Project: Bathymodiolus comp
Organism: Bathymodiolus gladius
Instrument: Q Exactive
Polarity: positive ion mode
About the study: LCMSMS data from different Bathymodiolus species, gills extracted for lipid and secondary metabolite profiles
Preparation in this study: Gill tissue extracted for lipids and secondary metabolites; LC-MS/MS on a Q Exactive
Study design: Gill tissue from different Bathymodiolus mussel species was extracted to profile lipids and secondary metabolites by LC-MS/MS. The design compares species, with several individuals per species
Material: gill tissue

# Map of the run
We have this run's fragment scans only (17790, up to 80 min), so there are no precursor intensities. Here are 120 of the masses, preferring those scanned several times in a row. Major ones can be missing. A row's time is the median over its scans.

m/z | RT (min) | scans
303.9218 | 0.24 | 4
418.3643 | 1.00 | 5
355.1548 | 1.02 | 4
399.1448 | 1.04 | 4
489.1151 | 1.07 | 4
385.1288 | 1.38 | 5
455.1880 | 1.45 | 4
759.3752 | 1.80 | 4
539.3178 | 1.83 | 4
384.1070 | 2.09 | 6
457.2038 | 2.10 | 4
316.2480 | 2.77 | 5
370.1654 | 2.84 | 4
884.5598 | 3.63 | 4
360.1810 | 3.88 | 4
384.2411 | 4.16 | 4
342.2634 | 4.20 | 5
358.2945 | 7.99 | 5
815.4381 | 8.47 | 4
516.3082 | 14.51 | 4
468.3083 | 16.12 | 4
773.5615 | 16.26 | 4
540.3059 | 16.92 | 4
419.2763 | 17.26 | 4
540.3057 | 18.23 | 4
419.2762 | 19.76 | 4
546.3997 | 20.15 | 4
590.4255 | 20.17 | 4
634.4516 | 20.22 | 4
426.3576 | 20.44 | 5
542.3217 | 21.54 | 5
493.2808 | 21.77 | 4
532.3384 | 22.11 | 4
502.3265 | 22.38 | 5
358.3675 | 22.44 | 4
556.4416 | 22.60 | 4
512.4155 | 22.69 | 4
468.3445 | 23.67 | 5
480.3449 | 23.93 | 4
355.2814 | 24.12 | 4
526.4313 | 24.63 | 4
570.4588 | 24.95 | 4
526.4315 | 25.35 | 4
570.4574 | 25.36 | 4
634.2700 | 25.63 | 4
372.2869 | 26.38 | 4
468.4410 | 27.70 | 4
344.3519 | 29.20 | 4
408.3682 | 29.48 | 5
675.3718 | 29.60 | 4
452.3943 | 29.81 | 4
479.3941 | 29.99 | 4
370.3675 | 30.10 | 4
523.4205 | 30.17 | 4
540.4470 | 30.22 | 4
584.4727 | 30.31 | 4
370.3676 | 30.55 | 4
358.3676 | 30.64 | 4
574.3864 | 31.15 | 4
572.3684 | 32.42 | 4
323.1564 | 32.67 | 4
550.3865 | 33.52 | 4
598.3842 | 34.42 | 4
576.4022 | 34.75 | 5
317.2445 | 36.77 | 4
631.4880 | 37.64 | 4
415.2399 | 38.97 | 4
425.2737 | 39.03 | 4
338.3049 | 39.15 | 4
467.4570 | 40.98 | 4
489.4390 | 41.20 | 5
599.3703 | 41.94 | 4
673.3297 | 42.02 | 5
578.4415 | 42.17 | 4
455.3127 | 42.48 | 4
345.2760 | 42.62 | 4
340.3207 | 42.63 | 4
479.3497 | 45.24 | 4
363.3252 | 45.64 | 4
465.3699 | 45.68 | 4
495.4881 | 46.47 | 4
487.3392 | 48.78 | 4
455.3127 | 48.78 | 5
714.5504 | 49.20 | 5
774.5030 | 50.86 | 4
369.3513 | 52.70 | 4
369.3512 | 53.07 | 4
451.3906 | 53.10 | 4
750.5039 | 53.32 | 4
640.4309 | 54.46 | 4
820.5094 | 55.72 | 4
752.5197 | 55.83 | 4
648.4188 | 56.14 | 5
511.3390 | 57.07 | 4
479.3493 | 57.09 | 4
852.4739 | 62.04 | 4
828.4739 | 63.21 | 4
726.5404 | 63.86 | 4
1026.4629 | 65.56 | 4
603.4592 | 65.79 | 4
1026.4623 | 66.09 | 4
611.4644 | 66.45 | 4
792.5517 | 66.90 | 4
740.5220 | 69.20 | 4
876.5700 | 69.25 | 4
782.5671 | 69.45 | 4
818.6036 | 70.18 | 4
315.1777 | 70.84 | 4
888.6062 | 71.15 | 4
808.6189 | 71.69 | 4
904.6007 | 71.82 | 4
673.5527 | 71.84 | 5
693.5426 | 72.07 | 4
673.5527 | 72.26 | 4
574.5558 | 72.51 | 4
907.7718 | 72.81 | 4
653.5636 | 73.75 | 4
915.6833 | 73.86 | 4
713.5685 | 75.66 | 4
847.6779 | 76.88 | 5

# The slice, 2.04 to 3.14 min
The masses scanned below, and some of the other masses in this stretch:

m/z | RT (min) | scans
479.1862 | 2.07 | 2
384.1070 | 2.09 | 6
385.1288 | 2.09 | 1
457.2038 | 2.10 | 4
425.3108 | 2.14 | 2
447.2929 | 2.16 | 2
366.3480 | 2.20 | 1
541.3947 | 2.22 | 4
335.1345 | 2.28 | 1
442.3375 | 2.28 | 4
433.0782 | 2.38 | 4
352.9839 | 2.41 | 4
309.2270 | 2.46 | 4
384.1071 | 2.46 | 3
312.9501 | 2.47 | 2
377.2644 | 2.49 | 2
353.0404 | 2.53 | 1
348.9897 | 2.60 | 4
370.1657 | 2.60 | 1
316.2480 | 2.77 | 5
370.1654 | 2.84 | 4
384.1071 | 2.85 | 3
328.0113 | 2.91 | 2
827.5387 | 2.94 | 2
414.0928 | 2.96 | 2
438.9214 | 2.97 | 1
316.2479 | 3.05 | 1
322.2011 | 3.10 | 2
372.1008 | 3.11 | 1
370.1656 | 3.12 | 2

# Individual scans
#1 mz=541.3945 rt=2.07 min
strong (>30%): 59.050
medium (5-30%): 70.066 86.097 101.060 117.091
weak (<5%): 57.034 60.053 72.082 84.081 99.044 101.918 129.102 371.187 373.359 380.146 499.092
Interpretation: By mass alone: 117.091 C6H13O2+, 101.060 C5H9O2+, 86.097 C5H12N+, 70.066 C4H8N+. Formula: undetermined. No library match.

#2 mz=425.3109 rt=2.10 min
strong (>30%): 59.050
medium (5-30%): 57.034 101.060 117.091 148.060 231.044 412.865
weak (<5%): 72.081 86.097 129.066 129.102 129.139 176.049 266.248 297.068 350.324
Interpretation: [M+H]+ of C21H44O8; probably PPG (7), CC(O)COC(C)COC(C)COC(C)COC(C)COC(C)COC(C)CO or a near isomer. A better scan would help confirm this.
Peaks: 117.091 C6H13O2+ | 101.060 C5H9O2+ | 59.050 C3H7O+ | 57.034 C3H5O+
Structure candidates for C21H44O8 [M+H]+, most likely first: PPG (7), CC(O)COC(C)COC(C)COC(C)COC(C)COC(C)COC(C)CO, p=0.46 | CC(O)COCC(C)OCC(C)OCC(C)OCC(C)OCC(C)OCC(C)O, p=0.06 | something else, p=0.48

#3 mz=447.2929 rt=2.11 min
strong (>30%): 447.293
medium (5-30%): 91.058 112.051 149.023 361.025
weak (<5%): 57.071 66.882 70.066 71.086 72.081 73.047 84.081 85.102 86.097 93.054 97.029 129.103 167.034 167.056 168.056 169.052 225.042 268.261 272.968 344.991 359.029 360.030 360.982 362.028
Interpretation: By mass alone: 112.051 C4H6N3O+, 93.054 C3H9O3+, 86.097 C5H12N+, 85.102 C6H13+, 72.081 C4H10N+, 71.086 C5H11+, 70.066 C4H8N+. Formula: undetermined. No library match.

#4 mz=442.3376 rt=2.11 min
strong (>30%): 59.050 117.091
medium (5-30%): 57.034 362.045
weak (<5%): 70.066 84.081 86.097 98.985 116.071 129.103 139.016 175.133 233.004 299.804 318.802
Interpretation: Likely PPG (7), CC(O)COC(C)COC(C)COC(C)COC(C)COC(C)COC(C)CO (C21H44O8, [M+NH4]+). Class: Organooxygen compounds.
Peaks: 175.133 C9H19O3+ | 117.091 C6H13O2+ | 59.050 C3H7O+ | 57.034 C3H5O+
Structure candidates for C21H44O8 [M+NH4]+, most likely first: PPG (7), CC(O)COC(C)COC(C)COC(C)COC(C)COC(C)COC(C)CO, p=0.74 | something else, p=0.26

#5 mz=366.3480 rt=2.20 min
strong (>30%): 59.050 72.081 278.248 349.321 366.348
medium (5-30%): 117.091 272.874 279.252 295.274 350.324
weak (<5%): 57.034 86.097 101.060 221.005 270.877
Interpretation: Ion C22H44N3O+, likely [M+H]+ of C22H43N3O; structure open.
Peaks: 366.348 precursor | 278.248 C18H32NO+ | 72.081 C4H10N+ | 59.050 C3H7O+

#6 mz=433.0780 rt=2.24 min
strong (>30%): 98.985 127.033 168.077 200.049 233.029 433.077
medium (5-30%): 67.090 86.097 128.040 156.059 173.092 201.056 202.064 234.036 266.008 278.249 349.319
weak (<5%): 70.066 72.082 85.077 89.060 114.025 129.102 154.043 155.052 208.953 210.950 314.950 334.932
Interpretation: Ion C14H21N6O4S3+, likely [M+H]+ of C14H20N6O4S3; structure open.
Peaks: 433.077 precursor | 202.064 C7H12N3O2S+ | 200.049 C7H10N3O2S+ | 173.092 C7H13N2O3+ | 168.077 C7H10N3O2+ | 156.059 C6H10N3S+ | 127.033 C5H7N2S+ | 86.097 C5H12N+
Structure candidates for C14H20N6O4S3 [M+H]+, most likely first: Cn1cnc(SSSc2ncn(C)c2CC(N)C(=O)O)c1CC(N)C(=O)O (in silico), p=0.19 | something else, p=0.81

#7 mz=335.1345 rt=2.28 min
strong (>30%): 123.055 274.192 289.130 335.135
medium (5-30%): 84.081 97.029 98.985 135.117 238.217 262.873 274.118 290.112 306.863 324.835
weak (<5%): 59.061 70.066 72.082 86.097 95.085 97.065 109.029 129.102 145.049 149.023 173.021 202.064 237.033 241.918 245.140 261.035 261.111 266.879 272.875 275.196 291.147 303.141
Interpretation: Neutral losses: CH2O2 to 289.130. By mass alone: 123.055 C6H7N2O+, 97.029 C5H5O2+, 84.081 C5H10N+. Formula: undetermined. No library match.

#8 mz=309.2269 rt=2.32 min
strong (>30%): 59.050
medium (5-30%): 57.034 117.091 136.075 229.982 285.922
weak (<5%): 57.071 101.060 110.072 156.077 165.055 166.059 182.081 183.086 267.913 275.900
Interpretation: Ion C15H33O6+, likely [M+H]+ of C15H32O6; structure open. A better scan would help confirm this.
Peaks: 117.091 C6H13O2+ | 59.050 C3H7O+ | 57.034 C3H5O+
Structure candidates for C15H32O6 [M+H]+, most likely first: PPG (5), CC(O)COC(C)COC(C)COC(C)COC(C)CO, p=0.10 | something else, p=0.90

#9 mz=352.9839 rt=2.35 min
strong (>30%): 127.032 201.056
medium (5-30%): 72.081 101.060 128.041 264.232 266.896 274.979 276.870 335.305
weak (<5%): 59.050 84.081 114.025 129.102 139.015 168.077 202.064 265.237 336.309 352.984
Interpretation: By mass alone: 101.060 C5H9O2+, 72.081 C4H10N+. Formula: undetermined. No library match.

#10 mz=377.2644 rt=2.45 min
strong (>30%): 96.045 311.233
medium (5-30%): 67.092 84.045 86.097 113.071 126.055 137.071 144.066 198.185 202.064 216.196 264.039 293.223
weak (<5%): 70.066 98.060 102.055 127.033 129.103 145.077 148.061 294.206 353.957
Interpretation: Ion C18H37N2O6+, likely [M+H]+ of C18H36N2O6; structure open.
Peaks: 311.233 C17H31N2O3+ | 293.223 C17H29N2O2+ | 216.196 C12H26NO2+ | 198.185 C12H24NO+ | 144.066 C6H10NO3+ | 137.071 C7H9N2O+ | 129.103 C6H13N2O+ | 126.055 C6H8NO2+ | 113.071 C5H9N2O+ | 96.045 C5H6NO+ | 86.097 C5H12N+ | 84.045 C4H6NO+

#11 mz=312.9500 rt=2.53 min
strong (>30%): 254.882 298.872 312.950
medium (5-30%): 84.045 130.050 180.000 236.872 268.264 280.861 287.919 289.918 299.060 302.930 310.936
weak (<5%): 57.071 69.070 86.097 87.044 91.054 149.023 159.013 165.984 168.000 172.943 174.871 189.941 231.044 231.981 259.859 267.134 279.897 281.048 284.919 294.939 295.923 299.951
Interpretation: By mass alone: 91.054 C7H7+, 84.045 C4H6NO+. Formula: undetermined. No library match.

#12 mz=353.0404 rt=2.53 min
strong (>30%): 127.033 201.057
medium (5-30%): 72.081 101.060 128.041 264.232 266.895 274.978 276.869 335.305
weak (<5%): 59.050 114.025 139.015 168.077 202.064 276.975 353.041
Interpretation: By mass alone: 101.060 C5H9O2+, 72.081 C4H10N+. Formula: undetermined. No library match.

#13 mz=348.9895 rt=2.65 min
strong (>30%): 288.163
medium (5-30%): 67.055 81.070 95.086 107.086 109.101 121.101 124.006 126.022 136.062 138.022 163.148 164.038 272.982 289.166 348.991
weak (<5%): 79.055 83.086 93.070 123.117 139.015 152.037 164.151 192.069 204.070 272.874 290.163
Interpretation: Ion formula C9H18Cl3NaO4P+; adduct and structure open. A better scan would help confirm this. Much of the strong signal is not assigned to this ion.

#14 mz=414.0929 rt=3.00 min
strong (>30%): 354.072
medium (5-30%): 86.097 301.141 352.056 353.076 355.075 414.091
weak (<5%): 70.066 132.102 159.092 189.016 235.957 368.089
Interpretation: Neutral losses: C2H4O2 to 354.072. By mass alone: 86.097 C5H12N+. Formula: undetermined. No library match.

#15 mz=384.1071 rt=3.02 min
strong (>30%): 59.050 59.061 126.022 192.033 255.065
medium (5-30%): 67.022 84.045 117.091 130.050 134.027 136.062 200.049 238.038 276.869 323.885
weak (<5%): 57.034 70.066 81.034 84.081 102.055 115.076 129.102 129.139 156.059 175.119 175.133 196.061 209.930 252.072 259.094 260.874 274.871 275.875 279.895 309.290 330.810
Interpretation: Ion C12H22N3O9S+, likely [M+H]+ of C12H21N3O9S; structure open. Class: Carboxylic acids and derivatives.
Peaks: 255.065 C7H15N2O6S+ | 238.038 C7H12NO6S+ | 200.049 C7H10N3O2S+ | 192.033 C6H10NO4S+ | 175.133 C9H19O3+ | 134.027 C4H8NO2S+ | 130.050 C5H8NO3+ | 129.139 C7H17N2+ | 126.022 C2H8NO3S+ | 117.091 C6H13O2+ | 102.055 C4H8NO2+ | 84.045 C4H6NO+ | 59.061 C2H7N2+ | 59.050 C3H7O+ | 57.034 C3H5O+
Structure candidates for C12H21N3O9S [M+H]+, most likely first: NC(CCC(=O)NC(CCC(=O)NCCS(=O)(=O)O)C(=O)O)C(=O)O, p=0.49 | something else, p=0.51

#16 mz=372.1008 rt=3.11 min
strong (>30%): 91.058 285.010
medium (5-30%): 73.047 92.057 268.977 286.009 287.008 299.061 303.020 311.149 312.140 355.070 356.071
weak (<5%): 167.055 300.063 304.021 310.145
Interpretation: Candidate ion formulas, none certain: C18H18N3O4S+ 0.37. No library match.

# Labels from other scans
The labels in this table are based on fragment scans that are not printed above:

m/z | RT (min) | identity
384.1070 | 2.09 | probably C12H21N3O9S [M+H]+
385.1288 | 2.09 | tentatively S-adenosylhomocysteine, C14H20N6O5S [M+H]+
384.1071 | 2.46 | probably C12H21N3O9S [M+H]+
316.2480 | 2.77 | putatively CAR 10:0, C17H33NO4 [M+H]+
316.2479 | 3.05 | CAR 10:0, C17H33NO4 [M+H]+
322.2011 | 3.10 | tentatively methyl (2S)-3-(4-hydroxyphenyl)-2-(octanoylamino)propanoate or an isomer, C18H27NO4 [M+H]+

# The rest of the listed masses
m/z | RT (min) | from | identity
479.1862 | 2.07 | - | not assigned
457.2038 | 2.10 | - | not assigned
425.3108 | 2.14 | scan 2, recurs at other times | likely PPG (7) or an isomer, C21H44O8 [M+H]+, usually a lab contaminant (perhaps background, or a peak's tail)
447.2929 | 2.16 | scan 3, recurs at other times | not assigned (perhaps background, or a peak's tail)
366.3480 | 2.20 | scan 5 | probably C22H43N3O [M+H]+
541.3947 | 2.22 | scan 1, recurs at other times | not assigned (perhaps background, or a peak's tail)
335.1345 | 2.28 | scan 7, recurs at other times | not assigned (perhaps background, or a peak's tail)
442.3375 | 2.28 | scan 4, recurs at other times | likely PPG (7), C21H44O8 [M+NH4]+, usually a lab contaminant (perhaps background, or a peak's tail)
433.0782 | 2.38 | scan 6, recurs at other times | probably C14H20N6O4S3 [M+H]+ (perhaps background, or a peak's tail)
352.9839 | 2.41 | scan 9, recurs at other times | not assigned (perhaps background, or a peak's tail)
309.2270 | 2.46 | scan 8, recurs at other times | probably C15H32O6 [M+H]+ (perhaps background, or a peak's tail)
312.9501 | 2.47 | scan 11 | not assigned
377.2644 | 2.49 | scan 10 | probably C18H36N2O6 [M+H]+
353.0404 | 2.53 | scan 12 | not assigned
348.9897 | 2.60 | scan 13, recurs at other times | probably C9H18Cl3NaO4P+ (the spectrum may be mixed) (perhaps background, or a peak's tail)
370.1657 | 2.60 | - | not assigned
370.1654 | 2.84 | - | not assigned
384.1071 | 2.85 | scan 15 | probably C12H21N3O9S [M+H]+
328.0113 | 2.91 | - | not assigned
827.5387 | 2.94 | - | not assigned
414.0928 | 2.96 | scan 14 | not assigned
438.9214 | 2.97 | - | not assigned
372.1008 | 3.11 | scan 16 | not assigned
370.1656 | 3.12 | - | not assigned